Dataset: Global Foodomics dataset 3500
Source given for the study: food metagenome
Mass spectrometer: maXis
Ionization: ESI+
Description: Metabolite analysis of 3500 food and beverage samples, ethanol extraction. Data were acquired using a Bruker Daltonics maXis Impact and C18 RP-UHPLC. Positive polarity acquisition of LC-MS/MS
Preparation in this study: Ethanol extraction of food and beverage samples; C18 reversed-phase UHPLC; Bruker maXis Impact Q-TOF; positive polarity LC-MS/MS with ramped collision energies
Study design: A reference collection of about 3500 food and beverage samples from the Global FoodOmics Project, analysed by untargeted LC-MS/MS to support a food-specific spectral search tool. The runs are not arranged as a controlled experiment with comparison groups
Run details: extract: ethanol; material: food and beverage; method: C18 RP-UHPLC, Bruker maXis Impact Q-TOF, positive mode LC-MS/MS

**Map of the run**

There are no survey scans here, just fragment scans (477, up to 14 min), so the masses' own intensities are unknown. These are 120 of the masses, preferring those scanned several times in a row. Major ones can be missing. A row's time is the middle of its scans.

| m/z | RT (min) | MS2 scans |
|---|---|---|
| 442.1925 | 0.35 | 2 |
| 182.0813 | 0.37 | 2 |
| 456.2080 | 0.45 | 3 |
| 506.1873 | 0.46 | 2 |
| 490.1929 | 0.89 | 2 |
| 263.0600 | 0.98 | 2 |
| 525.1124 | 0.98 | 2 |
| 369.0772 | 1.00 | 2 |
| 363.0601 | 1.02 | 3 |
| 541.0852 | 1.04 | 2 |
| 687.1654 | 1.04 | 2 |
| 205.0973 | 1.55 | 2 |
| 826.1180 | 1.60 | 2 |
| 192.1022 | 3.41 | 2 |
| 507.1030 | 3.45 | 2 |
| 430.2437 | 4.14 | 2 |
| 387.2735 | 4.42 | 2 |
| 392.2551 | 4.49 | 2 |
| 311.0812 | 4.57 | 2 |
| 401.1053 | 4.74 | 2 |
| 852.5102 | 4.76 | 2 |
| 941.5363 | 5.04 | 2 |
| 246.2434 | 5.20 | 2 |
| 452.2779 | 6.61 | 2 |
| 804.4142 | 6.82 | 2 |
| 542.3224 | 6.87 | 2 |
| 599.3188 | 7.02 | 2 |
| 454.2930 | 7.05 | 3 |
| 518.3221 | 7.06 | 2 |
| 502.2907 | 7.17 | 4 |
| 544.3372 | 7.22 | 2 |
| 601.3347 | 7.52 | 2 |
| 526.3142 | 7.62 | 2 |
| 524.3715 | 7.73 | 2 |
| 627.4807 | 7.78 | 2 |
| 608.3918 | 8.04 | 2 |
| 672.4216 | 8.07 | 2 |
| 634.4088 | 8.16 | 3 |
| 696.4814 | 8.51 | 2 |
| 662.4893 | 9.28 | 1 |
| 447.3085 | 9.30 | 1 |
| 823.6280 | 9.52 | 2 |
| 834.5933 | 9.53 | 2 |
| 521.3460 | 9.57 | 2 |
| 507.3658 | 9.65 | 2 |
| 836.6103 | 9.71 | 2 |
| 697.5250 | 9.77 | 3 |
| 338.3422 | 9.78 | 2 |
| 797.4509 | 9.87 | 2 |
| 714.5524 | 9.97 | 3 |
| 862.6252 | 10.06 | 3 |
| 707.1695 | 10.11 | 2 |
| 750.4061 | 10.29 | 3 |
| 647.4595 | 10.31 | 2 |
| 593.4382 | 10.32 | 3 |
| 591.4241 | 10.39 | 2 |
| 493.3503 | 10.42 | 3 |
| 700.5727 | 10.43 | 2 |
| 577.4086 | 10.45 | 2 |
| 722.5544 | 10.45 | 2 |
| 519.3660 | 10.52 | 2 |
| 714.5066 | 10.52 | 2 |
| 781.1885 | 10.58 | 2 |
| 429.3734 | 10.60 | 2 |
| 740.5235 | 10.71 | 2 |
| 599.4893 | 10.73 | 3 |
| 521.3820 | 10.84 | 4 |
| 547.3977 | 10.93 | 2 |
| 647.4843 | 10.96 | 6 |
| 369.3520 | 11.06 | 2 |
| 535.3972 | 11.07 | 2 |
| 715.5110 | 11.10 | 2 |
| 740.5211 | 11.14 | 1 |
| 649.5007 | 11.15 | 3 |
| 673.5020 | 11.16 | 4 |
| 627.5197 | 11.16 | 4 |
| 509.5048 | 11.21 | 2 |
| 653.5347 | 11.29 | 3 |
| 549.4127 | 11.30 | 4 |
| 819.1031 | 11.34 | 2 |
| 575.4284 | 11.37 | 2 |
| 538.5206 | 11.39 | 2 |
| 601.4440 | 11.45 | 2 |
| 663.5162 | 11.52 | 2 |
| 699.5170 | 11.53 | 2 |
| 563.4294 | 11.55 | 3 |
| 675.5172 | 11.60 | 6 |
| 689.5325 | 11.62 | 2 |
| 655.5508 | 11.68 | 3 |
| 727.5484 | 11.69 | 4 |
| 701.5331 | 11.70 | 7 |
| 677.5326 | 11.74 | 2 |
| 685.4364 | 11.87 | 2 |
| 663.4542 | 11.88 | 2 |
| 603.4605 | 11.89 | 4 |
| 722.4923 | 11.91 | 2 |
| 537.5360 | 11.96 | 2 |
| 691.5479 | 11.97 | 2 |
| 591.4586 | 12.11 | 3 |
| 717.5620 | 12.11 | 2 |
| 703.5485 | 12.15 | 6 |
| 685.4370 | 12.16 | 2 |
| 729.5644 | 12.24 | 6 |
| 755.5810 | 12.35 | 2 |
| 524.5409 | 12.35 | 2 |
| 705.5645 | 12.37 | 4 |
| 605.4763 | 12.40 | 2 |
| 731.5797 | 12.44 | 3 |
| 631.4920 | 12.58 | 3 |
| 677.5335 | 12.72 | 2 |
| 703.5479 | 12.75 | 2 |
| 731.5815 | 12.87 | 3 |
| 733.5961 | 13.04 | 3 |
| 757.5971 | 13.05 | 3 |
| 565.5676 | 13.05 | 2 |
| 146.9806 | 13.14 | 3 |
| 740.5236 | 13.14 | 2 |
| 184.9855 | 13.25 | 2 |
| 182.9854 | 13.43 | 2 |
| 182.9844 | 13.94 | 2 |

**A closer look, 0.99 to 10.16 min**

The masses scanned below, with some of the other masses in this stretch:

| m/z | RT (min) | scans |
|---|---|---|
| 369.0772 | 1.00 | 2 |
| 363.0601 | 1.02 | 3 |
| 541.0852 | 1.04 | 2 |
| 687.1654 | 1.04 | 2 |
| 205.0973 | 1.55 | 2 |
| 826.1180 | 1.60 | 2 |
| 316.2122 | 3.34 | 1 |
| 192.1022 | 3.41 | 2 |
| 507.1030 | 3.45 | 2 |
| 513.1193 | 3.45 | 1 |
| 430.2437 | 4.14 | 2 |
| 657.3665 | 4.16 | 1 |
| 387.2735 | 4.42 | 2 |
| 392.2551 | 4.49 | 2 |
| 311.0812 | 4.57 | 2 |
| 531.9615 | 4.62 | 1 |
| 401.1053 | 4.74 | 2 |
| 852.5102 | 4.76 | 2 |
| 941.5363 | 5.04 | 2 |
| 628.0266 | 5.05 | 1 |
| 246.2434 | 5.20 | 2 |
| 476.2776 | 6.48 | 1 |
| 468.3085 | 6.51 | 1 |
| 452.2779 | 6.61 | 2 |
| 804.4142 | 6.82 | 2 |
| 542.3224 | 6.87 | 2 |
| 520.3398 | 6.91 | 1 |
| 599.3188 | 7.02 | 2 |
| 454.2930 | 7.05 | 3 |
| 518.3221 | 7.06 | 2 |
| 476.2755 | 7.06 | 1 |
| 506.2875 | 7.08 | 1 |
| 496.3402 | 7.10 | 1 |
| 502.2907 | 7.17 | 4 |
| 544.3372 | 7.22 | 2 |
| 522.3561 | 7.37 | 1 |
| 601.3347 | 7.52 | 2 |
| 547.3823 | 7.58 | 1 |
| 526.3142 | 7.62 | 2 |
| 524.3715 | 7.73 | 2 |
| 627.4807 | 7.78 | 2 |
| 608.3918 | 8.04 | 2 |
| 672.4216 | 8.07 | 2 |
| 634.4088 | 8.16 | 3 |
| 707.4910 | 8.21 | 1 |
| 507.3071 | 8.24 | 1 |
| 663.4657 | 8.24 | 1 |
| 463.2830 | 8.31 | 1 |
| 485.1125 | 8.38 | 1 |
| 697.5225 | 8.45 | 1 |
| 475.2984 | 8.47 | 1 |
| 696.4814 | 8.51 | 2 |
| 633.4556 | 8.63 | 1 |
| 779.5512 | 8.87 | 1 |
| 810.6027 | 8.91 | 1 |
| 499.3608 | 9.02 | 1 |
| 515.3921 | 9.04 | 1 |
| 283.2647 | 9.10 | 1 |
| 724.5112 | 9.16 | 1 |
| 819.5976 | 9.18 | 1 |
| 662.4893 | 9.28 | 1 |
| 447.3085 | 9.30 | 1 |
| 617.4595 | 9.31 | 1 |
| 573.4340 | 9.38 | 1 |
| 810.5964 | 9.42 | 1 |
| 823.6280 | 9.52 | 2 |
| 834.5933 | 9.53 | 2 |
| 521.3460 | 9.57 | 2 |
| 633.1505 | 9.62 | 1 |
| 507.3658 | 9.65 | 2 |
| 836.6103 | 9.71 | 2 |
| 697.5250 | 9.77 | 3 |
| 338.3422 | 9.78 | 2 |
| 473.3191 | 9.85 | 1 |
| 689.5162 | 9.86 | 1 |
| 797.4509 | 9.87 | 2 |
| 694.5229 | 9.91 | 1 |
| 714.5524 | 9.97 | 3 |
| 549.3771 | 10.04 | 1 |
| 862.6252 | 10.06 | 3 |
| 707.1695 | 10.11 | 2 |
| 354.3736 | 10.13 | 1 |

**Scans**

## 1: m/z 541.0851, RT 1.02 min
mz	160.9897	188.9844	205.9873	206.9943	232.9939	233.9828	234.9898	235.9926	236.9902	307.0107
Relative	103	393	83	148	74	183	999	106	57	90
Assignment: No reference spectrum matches. Formula candidates: C18H22N4NaO12S+ 0.12.

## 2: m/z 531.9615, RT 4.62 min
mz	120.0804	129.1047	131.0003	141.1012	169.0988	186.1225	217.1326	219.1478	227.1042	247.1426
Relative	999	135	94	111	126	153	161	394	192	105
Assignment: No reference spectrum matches. No confident formula. Fragments with one fitting formula: 120.0804 C8H10N+. Commonly read as 120.0804 (phenylalanine immonium), though other structures fit.

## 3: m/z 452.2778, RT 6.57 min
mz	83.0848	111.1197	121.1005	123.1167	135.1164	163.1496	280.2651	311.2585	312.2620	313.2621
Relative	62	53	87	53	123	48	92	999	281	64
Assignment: Fragments are those of a lysophosphatidylethanolamine. Mass fits LPE 16:1, C21H42NO7P, as [M+H]+.
Peak formulas, by exact mass: 311.2585 = C19H35O3+ (C2H8NO4P lost); 135.1164 = C10H15+; 123.1167 = C9H15+; 121.1005 = C9H13+; 83.0848 = C6H11+

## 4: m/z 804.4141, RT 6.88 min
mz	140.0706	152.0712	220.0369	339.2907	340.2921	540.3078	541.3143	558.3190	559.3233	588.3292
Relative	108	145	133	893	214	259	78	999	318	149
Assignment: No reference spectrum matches. No confident formula. Fragments with one fitting formula: 152.0712 C8H10NO2+, 140.0706 C7H10NO2+.

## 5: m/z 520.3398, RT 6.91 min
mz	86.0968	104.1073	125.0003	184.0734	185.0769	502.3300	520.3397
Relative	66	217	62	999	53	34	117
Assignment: LPC 18:2, C26H50NO7P, [M+H]+; lysophosphatidylcholine by its class-specific fragments.
Peak formulas, by exact mass: 520.3397 = precursor; 184.0734 = C5H15NO4P+; 125.0003 = C2H6O4P+; 104.1073 = C5H14NO+; 86.0968 = C5H12N+

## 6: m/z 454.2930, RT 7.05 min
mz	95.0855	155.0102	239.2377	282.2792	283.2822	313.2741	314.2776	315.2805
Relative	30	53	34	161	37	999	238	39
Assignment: Lipid: LPE 16:0 (C21H44NO7P, [M+H]+). Branching and the place of the chain on the backbone are not determined.
Peak formulas, by exact mass: 313.2741 = C19H37O3+ (C2H8NO4P lost); 282.2792 = C18H36NO+ (C3H9O6P lost); 155.0102 = C3H8O5P+

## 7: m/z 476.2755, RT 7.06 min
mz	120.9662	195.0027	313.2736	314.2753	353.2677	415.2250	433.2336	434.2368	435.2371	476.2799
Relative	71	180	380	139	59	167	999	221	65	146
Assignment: Elutes with scan 6, and the two masses fit one molecule, C21H44NO7P, as [M+H]+ there and [M+Na]+ here. [M+Na]+ of LPE 16:0, C21H44NO7P; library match, given at the level the spectrum supports. Belongs to lysophosphatidylethanolamine.
Peak formulas, by exact mass: 476.2799 = precursor; 433.2336 = C19H39NaO7P+ (C2H5N lost); 353.2677 = C19H38NaO4+ (C2H6NO3P lost); 313.2736 = C19H37O3+ (C2H7NNaO4P lost); 195.0027 = C3H9NaO6P+

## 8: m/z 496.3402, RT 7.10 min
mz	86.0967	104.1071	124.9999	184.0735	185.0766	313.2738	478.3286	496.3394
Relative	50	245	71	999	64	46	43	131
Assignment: Level 3: LPC 16:0 | C24H50NO7P | [M+H]+.
Peak formulas, by exact mass: 496.3394 = precursor; 478.3286 = C24H49NO6P+ (H2O lost); 313.2738 = C19H37O3+ (C5H14NO4P lost); 184.0735 = C5H15NO4P+; 124.9999 = C2H6O4P+; 104.1071 = C5H14NO+; 86.0967 = C5H12N+

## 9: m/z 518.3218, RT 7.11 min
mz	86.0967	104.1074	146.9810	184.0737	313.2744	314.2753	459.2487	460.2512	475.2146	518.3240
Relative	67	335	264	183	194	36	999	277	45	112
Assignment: Appears at about the same time as scan 8, and the two masses fit one molecule, C24H50NO7P, as [M+H]+ there and [M+Na]+ here. Tentative: LPC 16:0 (C24H50NO7P, [M+Na]+). Branching and the place of the chain on the backbone are not determined. Compound class: lysophosphatidylcholine.
Peak formulas, by exact mass: 518.3240 = precursor; 459.2487 = C21H41NaO7P+ (C3H9N lost); 313.2744 = C19H37O3+; 146.9810 = C2H5NaO4P+; 104.1074 = C5H14NO+; 86.0967 = C5H12N+

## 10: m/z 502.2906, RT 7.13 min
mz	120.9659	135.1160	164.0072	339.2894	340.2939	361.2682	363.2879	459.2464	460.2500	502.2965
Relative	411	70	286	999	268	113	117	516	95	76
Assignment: Ion C23H46NNaO7P+, likely [M+Na]+ of C23H46NO7P; structure open. Class: Glycerophospholipids. This scan alone may not settle the call.
Peak formulas, by exact mass: 502.2965 = precursor; 363.2879 = C21H40NaO3+ (C2H6NO4P lost); 339.2894 = C21H39O3+ (C2H7NNaO4P lost)

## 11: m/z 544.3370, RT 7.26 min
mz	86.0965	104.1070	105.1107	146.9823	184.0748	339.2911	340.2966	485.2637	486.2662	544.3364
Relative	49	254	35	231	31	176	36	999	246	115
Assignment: Ion C26H52NNaO7P+, likely [M+Na]+ of C26H52NO7P; structure open. Class: Glycerophospholipids.
Peak formulas, by exact mass: 544.3364 = precursor; 485.2637 = C23H43NaO7P+ (C3H9N lost); 146.9823 = C2H5NaO4P+; 104.1070 = C5H14NO+; 86.0965 = C5H12N+

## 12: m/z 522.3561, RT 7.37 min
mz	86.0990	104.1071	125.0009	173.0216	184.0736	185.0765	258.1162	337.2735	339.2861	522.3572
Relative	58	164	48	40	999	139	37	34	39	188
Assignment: Level 3: LPC 18:1 | C26H52NO7P | [M+H]+.
Peak formulas, by exact mass: 522.3572 = precursor; 184.0736 = C5H15NO4P+; 173.0216 = C3H10O6P+; 125.0009 = C2H6O4P+; 104.1071 = C5H14NO+

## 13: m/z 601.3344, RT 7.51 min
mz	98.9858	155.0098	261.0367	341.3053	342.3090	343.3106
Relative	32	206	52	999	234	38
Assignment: Probably LPI 18:0, C27H53O12P, as [M+H]+.
Peak formulas, by exact mass: 341.3053 = C21H41O3+; 261.0367 = C6H14O9P+; 155.0098 = C3H8O5P+

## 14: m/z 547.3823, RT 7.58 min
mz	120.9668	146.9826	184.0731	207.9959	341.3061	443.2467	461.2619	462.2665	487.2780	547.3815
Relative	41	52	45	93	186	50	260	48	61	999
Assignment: Ion formula probably C27H56NaO9+. This ion alone may not settle the call.

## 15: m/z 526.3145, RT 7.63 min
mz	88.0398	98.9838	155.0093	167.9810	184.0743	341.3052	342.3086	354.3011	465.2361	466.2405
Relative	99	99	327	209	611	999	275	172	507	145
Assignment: Tentatively the lipid LPS 18:0 (C24H48NO9P, [M+H]+).
Peak formulas, by exact mass: 354.3011 = C21H40NO3+ (C3H9O6P lost); 341.3052 = C21H41O3+ (C3H8NO6P lost); 184.0743 = C5H15NO4P+; 98.9838 = H4O4P+; 88.0398 = C3H6NO2+

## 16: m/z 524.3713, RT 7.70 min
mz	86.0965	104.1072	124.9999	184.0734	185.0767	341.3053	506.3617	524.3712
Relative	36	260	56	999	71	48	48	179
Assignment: Fragments are those of a lysophosphatidylcholine. Mass fits LPC 18:0, C26H54NO7P, as [M+H]+. Branching and the place of the chain on the backbone are not determined.
Peak formulas, by exact mass: 524.3712 = precursor; 506.3617 = C26H53NO6P+ (H2O lost); 341.3053 = C21H41O3+ (C5H14NO4P lost); 184.0734 = C5H15NO4P+; 124.9999 = C2H6O4P+; 104.1072 = C5H14NO+

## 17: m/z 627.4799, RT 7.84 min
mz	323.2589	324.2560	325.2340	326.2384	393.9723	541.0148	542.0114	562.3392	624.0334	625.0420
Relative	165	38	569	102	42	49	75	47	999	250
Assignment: Composition C34H68NaO8+; not identified further. Some main peaks are unassigned, so the spectrum may be mixed.

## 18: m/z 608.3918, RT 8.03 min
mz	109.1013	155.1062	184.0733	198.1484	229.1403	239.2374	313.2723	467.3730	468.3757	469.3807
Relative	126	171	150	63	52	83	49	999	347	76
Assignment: Composition C30H59NO9P+; not identified further. Class: Glycerophospholipids.
Peak formulas, by exact mass: 467.3730 = C28H51O5+ (C2H8NO4P lost); 239.2374 = C16H31O+; 198.1484 = C11H20NO2+; 184.0733 = C5H15NO4P+; 155.1062 = C9H15O2+; 109.1013 = C8H13+

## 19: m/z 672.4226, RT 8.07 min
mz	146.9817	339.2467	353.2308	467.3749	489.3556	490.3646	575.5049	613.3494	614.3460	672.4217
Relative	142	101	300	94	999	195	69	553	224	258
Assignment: [M+Na]+ of PC 25:1;O, C33H64NO9P.
Peak formulas, by exact mass: 672.4217 = precursor; 613.3494 = C30H55NaO9P+ (C3H9N lost); 489.3556 = C28H50NaO5+ (C5H14NO4P lost); 467.3749 = C28H51O5+; 353.2308 = C18H34NaO5+; 146.9817 = C2H5NaO4P+

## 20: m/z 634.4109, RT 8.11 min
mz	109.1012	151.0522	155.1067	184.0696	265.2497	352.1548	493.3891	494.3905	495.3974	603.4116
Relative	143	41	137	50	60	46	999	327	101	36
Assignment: Composition C32H61NO9P+; not identified further. Class: Glycerophospholipids.
Peak formulas, by exact mass: 495.3974 = C30H56O3P+ (C2H5NO6 lost); 493.3891 = C30H53O5+ (C2H8NO4P lost); 155.1067 = C9H15O2+; 151.0522 = C5H12O3P+; 109.1012 = C8H13+

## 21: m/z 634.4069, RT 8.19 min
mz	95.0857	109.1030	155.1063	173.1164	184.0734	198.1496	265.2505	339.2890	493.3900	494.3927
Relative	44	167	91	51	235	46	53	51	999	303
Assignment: Composition C32H61NO9P+; not identified further. Class: Glycerophospholipids.
Peak formulas, by exact mass: 493.3900 = C30H53O5+ (C2H8NO4P lost); 339.2890 = C21H39O3+; 198.1496 = C11H20NO2+; 184.0734 = C5H15NO4P+; 155.1063 = C9H15O2+; 95.0857 = C7H11+

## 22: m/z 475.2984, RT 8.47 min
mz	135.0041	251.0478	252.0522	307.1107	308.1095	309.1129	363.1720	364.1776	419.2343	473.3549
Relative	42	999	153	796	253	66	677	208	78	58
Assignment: Ion C28H44O4P+, likely [M+H]+ of C28H43O4P; structure open. Class: Organic phosphoric acids and derivatives.
Peak formulas, by exact mass: 419.2343 = C24H36O4P+ (C4H8 lost); 363.1720 = C20H28O4P+ (C8H16 lost); 307.1107 = C16H20O4P+ (C12H24 lost); 251.0478 = C12H12O4P+

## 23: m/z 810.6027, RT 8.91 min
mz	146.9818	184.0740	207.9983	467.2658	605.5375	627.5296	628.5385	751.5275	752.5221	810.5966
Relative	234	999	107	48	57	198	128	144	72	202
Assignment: Composition C44H86NNaO8P+; not identified further. Class: Glycerophospholipids.
Peak formulas, by exact mass: 810.5966 = precursor; 752.5221 = C40H76NNaO8P+ (C4H10 lost); 751.5275 = C41H77NaO8P+ (C3H9N lost); 207.9983 = C3H8NNaO6P+; 146.9818 = C2H5NaO4P+

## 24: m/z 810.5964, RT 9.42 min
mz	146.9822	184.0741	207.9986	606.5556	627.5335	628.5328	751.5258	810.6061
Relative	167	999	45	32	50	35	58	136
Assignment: Composition C44H86NNaO8P+; not identified further. Class: Glycerophospholipids.
Peak formulas, by exact mass: 810.6061 = precursor; 751.5258 = C41H77NaO8P+ (C3H9N lost); 207.9986 = C3H8NNaO6P+; 146.9822 = C2H5NaO4P+

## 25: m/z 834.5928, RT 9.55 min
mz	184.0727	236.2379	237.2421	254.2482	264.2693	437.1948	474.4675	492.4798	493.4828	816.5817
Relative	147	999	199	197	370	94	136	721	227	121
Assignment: Ion C44H84NO13+, likely [M+H]+ of C44H83NO13; structure open. Class: Sphingolipids.
Peak formulas, by exact mass: 816.5817 = C44H82NO12+ (H2O lost); 474.4675 = C32H60NO+; 264.2693 = C18H34N+; 254.2482 = C16H32NO+; 236.2379 = C16H30N+

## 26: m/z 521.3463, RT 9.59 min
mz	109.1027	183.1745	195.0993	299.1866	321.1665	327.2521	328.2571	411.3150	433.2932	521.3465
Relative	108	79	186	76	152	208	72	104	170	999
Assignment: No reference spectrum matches. No confident formula.

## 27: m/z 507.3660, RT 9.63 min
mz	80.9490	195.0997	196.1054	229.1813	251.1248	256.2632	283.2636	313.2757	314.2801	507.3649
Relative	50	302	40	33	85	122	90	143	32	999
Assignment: Ion formula probably C28H52NaO6+.
Peak formulas, by exact mass: 283.2636 = C18H35O2+; 251.1248 = C12H20NaO4+; 195.0997 = C9H16NaO3+

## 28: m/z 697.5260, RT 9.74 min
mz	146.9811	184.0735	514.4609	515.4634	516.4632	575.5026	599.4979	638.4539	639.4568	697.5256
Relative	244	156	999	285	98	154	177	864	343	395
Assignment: [M+Na]+ of SM 32:1;O2, C37H75N2O6P. This scan alone may not settle the call.
Peak formulas, by exact mass: 697.5256 = precursor; 638.4539 = C34H66NNaO6P+ (C3H9N lost)

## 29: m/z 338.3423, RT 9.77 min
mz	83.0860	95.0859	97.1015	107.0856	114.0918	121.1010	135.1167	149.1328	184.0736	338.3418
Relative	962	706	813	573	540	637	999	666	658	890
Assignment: FA 22:1 amide, C22H43NO, [M+H]+ (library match). The chain is known only by its carbons and double bonds. Belongs to fatty acid amide.
Peak formulas, by exact mass: 338.3418 = precursor; 149.1328 = C11H17+; 135.1167 = C10H15+; 121.1010 = C9H13+; 114.0918 = C6H12NO+; 107.0856 = C8H11+; 97.1015 = C7H13+; 95.0859 = C7H11+; 83.0860 = C6H11+

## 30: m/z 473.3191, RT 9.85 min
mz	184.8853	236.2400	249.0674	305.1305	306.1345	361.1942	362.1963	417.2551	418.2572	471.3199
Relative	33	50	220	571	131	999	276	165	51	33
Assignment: Ion C29H46O3P+, likely [M+H]+ of C29H45O3P; structure open. Class: Benzene and substituted derivatives.
Peak formulas, by exact mass: 417.2551 = C25H38O3P+ (C4H8 lost); 361.1942 = C21H30O3P+ (C8H16 lost); 305.1305 = C17H22O3P+ (C12H24 lost); 249.0674 = C13H14O3P+
Chance of each structure for C29H45O3P [M+H]+: CC(C)(C)c1ccc(OP(C)(=O)Oc2ccc(C(C)(C)C)cc2C(C)(C)C)c(C(C)(C)C)c1 0.25; bis(2,4-ditert-butylphenyl) methyl phosphite, COP(Oc1ccc(C(C)(C)C)cc1C(C)(C)C)Oc1ccc(C(C)(C)C)cc1C(C)(C)C 0.14; Cc1cc(C(C)(C)C)c(OP(O)Oc2ccc(C(C)(C)C)cc2C(C)(C)C)c(C(C)(C)C)c1 0.11; none of these 0.50

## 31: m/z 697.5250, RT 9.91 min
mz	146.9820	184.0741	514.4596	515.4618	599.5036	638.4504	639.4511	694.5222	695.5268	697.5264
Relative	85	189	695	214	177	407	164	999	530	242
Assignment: Composition C37H75N2NaO6P+; not identified further.

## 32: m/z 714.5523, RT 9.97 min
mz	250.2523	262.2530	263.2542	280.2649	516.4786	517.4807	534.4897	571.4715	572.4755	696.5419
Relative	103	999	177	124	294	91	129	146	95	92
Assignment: Tentatively the lipid HexCer 34:2;O3 (C40H75NO9, [M+H]+).
Peak formulas, by exact mass: 696.5419 = C40H74NO8+ (H2O lost); 571.4715 = C37H63O4+; 534.4897 = C34H64NO3+ (C6H12O6 lost); 516.4786 = C34H62NO2+ (C6H14O7 lost); 262.2530 = C18H32N+; 250.2523 = C17H32N+

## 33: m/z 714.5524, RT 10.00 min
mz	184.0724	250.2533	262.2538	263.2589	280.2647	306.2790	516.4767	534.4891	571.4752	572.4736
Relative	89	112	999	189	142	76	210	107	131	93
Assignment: Tentatively the lipid HexCer 34:2;O3 (C40H75NO9, [M+H]+).
Peak formulas, by exact mass: 534.4891 = C34H64NO3+ (C6H12O6 lost); 516.4767 = C34H62NO2+ (C6H14O7 lost); 306.2790 = C20H36NO+; 280.2647 = C18H34NO+; 262.2538 = C18H32N+; 250.2533 = C17H32N+

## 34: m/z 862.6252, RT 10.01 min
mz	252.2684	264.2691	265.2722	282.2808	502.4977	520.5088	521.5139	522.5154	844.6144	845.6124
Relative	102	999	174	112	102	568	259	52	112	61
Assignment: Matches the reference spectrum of Hex2Cer 18:1;O2/16:0: C46H87NO13, ion [M+H]+. Double-bond positions are not determined. (dihexosylceramide).
Peak formulas, by exact mass: 844.6144 = C46H86NO12+ (H2O lost); 520.5088 = C34H66NO2+; 502.4977 = C34H64NO+; 264.2691 = C18H34N+; 252.2684 = C17H34N+

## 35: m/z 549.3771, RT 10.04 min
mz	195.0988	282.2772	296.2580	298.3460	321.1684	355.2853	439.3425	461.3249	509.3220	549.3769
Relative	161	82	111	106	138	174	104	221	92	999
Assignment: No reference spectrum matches. No confident formula.

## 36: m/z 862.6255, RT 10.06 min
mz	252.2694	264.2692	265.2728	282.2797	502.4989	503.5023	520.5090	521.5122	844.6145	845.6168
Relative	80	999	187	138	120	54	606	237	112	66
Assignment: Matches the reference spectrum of Hex2Cer 18:1;O2/16:0: C46H87NO13, ion [M+H]+. Belongs to dihexosylceramide.
Peak formulas, by exact mass: 844.6145 = C46H86NO12+ (H2O lost); 520.5090 = C34H66NO2+; 502.4989 = C34H64NO+; 282.2797 = C18H36NO+; 264.2692 = C18H34N+; 252.2694 = C17H34N+

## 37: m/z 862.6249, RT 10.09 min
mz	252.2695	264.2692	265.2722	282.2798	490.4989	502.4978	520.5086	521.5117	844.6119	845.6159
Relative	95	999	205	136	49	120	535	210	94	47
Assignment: Hex2Cer 18:1;O2/16:0, C46H87NO13, [M+H]+ (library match). Class: dihexosylceramide.
Peak formulas, by exact mass: 520.5086 = C34H66NO2+; 502.4978 = C34H64NO+; 490.4989 = C33H64NO+; 282.2798 = C18H36NO+; 264.2692 = C18H34N+; 252.2695 = C17H34N+

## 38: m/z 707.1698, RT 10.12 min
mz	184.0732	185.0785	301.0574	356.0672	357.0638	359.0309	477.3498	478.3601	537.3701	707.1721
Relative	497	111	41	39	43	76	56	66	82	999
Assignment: Likely siloxane background ion. This scan alone may not settle the call.

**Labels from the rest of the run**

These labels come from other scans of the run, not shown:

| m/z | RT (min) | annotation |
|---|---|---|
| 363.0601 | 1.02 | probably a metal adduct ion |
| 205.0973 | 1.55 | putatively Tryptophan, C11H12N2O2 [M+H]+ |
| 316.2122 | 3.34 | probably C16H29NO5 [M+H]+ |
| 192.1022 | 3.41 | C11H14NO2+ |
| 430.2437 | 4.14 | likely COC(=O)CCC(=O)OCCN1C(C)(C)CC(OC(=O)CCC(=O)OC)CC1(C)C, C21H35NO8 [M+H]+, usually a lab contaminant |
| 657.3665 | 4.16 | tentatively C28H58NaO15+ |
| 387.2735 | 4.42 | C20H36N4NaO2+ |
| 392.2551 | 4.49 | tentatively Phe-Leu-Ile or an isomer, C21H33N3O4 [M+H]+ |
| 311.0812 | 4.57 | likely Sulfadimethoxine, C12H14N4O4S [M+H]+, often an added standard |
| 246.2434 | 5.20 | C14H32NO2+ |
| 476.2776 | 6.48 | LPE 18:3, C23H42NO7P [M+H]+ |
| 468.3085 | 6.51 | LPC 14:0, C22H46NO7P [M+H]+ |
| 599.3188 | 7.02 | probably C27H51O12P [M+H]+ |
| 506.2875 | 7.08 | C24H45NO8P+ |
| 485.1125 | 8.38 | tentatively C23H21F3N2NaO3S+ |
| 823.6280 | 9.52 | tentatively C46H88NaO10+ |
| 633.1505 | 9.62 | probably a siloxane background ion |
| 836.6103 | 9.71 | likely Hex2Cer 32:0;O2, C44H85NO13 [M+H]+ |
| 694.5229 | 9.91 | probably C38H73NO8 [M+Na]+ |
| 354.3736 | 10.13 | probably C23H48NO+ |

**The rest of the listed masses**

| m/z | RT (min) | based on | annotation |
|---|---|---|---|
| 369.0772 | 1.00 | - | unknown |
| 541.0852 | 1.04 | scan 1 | unknown |
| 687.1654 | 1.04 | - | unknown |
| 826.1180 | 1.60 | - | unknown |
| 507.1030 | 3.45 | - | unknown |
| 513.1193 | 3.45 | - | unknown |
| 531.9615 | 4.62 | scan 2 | unknown |
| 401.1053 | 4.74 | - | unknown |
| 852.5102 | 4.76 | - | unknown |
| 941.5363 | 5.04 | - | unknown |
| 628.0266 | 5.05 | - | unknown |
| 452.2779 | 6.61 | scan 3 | LPE 16:1, C21H42NO7P [M+H]+ |
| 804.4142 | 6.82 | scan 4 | unknown |
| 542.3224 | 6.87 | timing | probably [M+Na]+ of the molecule that gives 520.3398 (LPC 18:2) |
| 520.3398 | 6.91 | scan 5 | LPC 18:2, C26H50NO7P [M+H]+ |
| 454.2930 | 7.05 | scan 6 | LPE 16:0, C21H44NO7P [M+H]+ |
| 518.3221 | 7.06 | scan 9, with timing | probably [M+Na]+ of the molecule that gives 496.3402 (LPC 16:0) |
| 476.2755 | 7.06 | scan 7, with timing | probably [M+Na]+ of the molecule that gives 454.2930 (LPE 16:0) |
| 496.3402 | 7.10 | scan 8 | LPC 16:0, C24H50NO7P [M+H]+ |
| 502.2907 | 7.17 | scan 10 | probably C23H46NO7P [M+Na]+ |
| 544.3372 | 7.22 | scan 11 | probably C26H52NO7P [M+Na]+ |
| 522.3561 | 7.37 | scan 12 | LPC 18:1, C26H52NO7P [M+H]+ |
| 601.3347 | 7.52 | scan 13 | likely LPI 18:0, C27H53O12P [M+H]+ |
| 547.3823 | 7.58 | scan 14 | tentatively C27H56NaO9+ |
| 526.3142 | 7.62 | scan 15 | tentatively LPS 18:0, C24H48NO9P [M+H]+ |
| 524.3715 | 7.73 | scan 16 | LPC 18:0, C26H54NO7P [M+H]+ |
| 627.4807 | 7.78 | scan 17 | probably C34H68NaO8+ (the spectrum may be mixed) |
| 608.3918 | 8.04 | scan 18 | C30H59NO9P+ |
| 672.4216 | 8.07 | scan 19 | PC 25:1;O, C33H64NO9P [M+Na]+ |
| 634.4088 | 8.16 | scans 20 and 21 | C32H61NO9P+ |
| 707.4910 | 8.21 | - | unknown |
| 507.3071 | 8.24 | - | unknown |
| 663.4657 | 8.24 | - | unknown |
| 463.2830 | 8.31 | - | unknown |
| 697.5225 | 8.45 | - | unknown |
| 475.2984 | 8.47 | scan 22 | probably C28H43O4P [M+H]+ |
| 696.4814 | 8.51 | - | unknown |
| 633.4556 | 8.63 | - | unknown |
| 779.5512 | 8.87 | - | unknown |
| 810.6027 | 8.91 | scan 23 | C44H86NNaO8P+ |
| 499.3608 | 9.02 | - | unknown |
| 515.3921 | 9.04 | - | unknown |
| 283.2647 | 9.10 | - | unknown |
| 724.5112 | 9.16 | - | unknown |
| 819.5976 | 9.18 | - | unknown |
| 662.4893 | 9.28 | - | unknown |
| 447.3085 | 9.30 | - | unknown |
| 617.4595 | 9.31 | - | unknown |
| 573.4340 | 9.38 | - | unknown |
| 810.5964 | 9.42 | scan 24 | C44H86NNaO8P+ |
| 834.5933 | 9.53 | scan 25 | probably C44H83NO13 [M+H]+ |
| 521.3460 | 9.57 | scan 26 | unknown |
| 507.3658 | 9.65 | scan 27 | tentatively C28H52NaO6+ |
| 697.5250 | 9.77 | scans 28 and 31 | likely SM 32:1;O2, C37H75N2O6P [M+Na]+ |
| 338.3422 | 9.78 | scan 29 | putatively FA 22:1 amide, C22H43NO [M+H]+, usually a lab contaminant |
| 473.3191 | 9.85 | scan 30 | probably C29H45O3P [M+H]+ |
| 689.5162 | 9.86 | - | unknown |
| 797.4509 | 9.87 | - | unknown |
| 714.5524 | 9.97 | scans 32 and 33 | tentatively HexCer 34:2;O3, C40H75NO9 [M+H]+ |
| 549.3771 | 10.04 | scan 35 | unknown |
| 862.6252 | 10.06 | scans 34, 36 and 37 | putatively Hex2Cer 18:1;O2/16:0, C46H87NO13 [M+H]+ |
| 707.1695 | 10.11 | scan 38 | probably a siloxane background ion |

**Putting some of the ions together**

- At 6.91 min, 2 masses probably come from one molecule, LPC 18:2 (C26H50NO7P): 520.3398 [M+H]+ and 542.3224 [M+Na]+.
- At 7.05 min, 2 masses probably come from one molecule, LPE 16:0 (C21H44NO7P): 454.2930 [M+H]+ and 476.2755 [M+Na]+.
- At 7.10 min, 2 masses probably come from one molecule, LPC 16:0 (C24H50NO7P): 496.3402 [M+H]+ and 518.3221 [M+Na]+.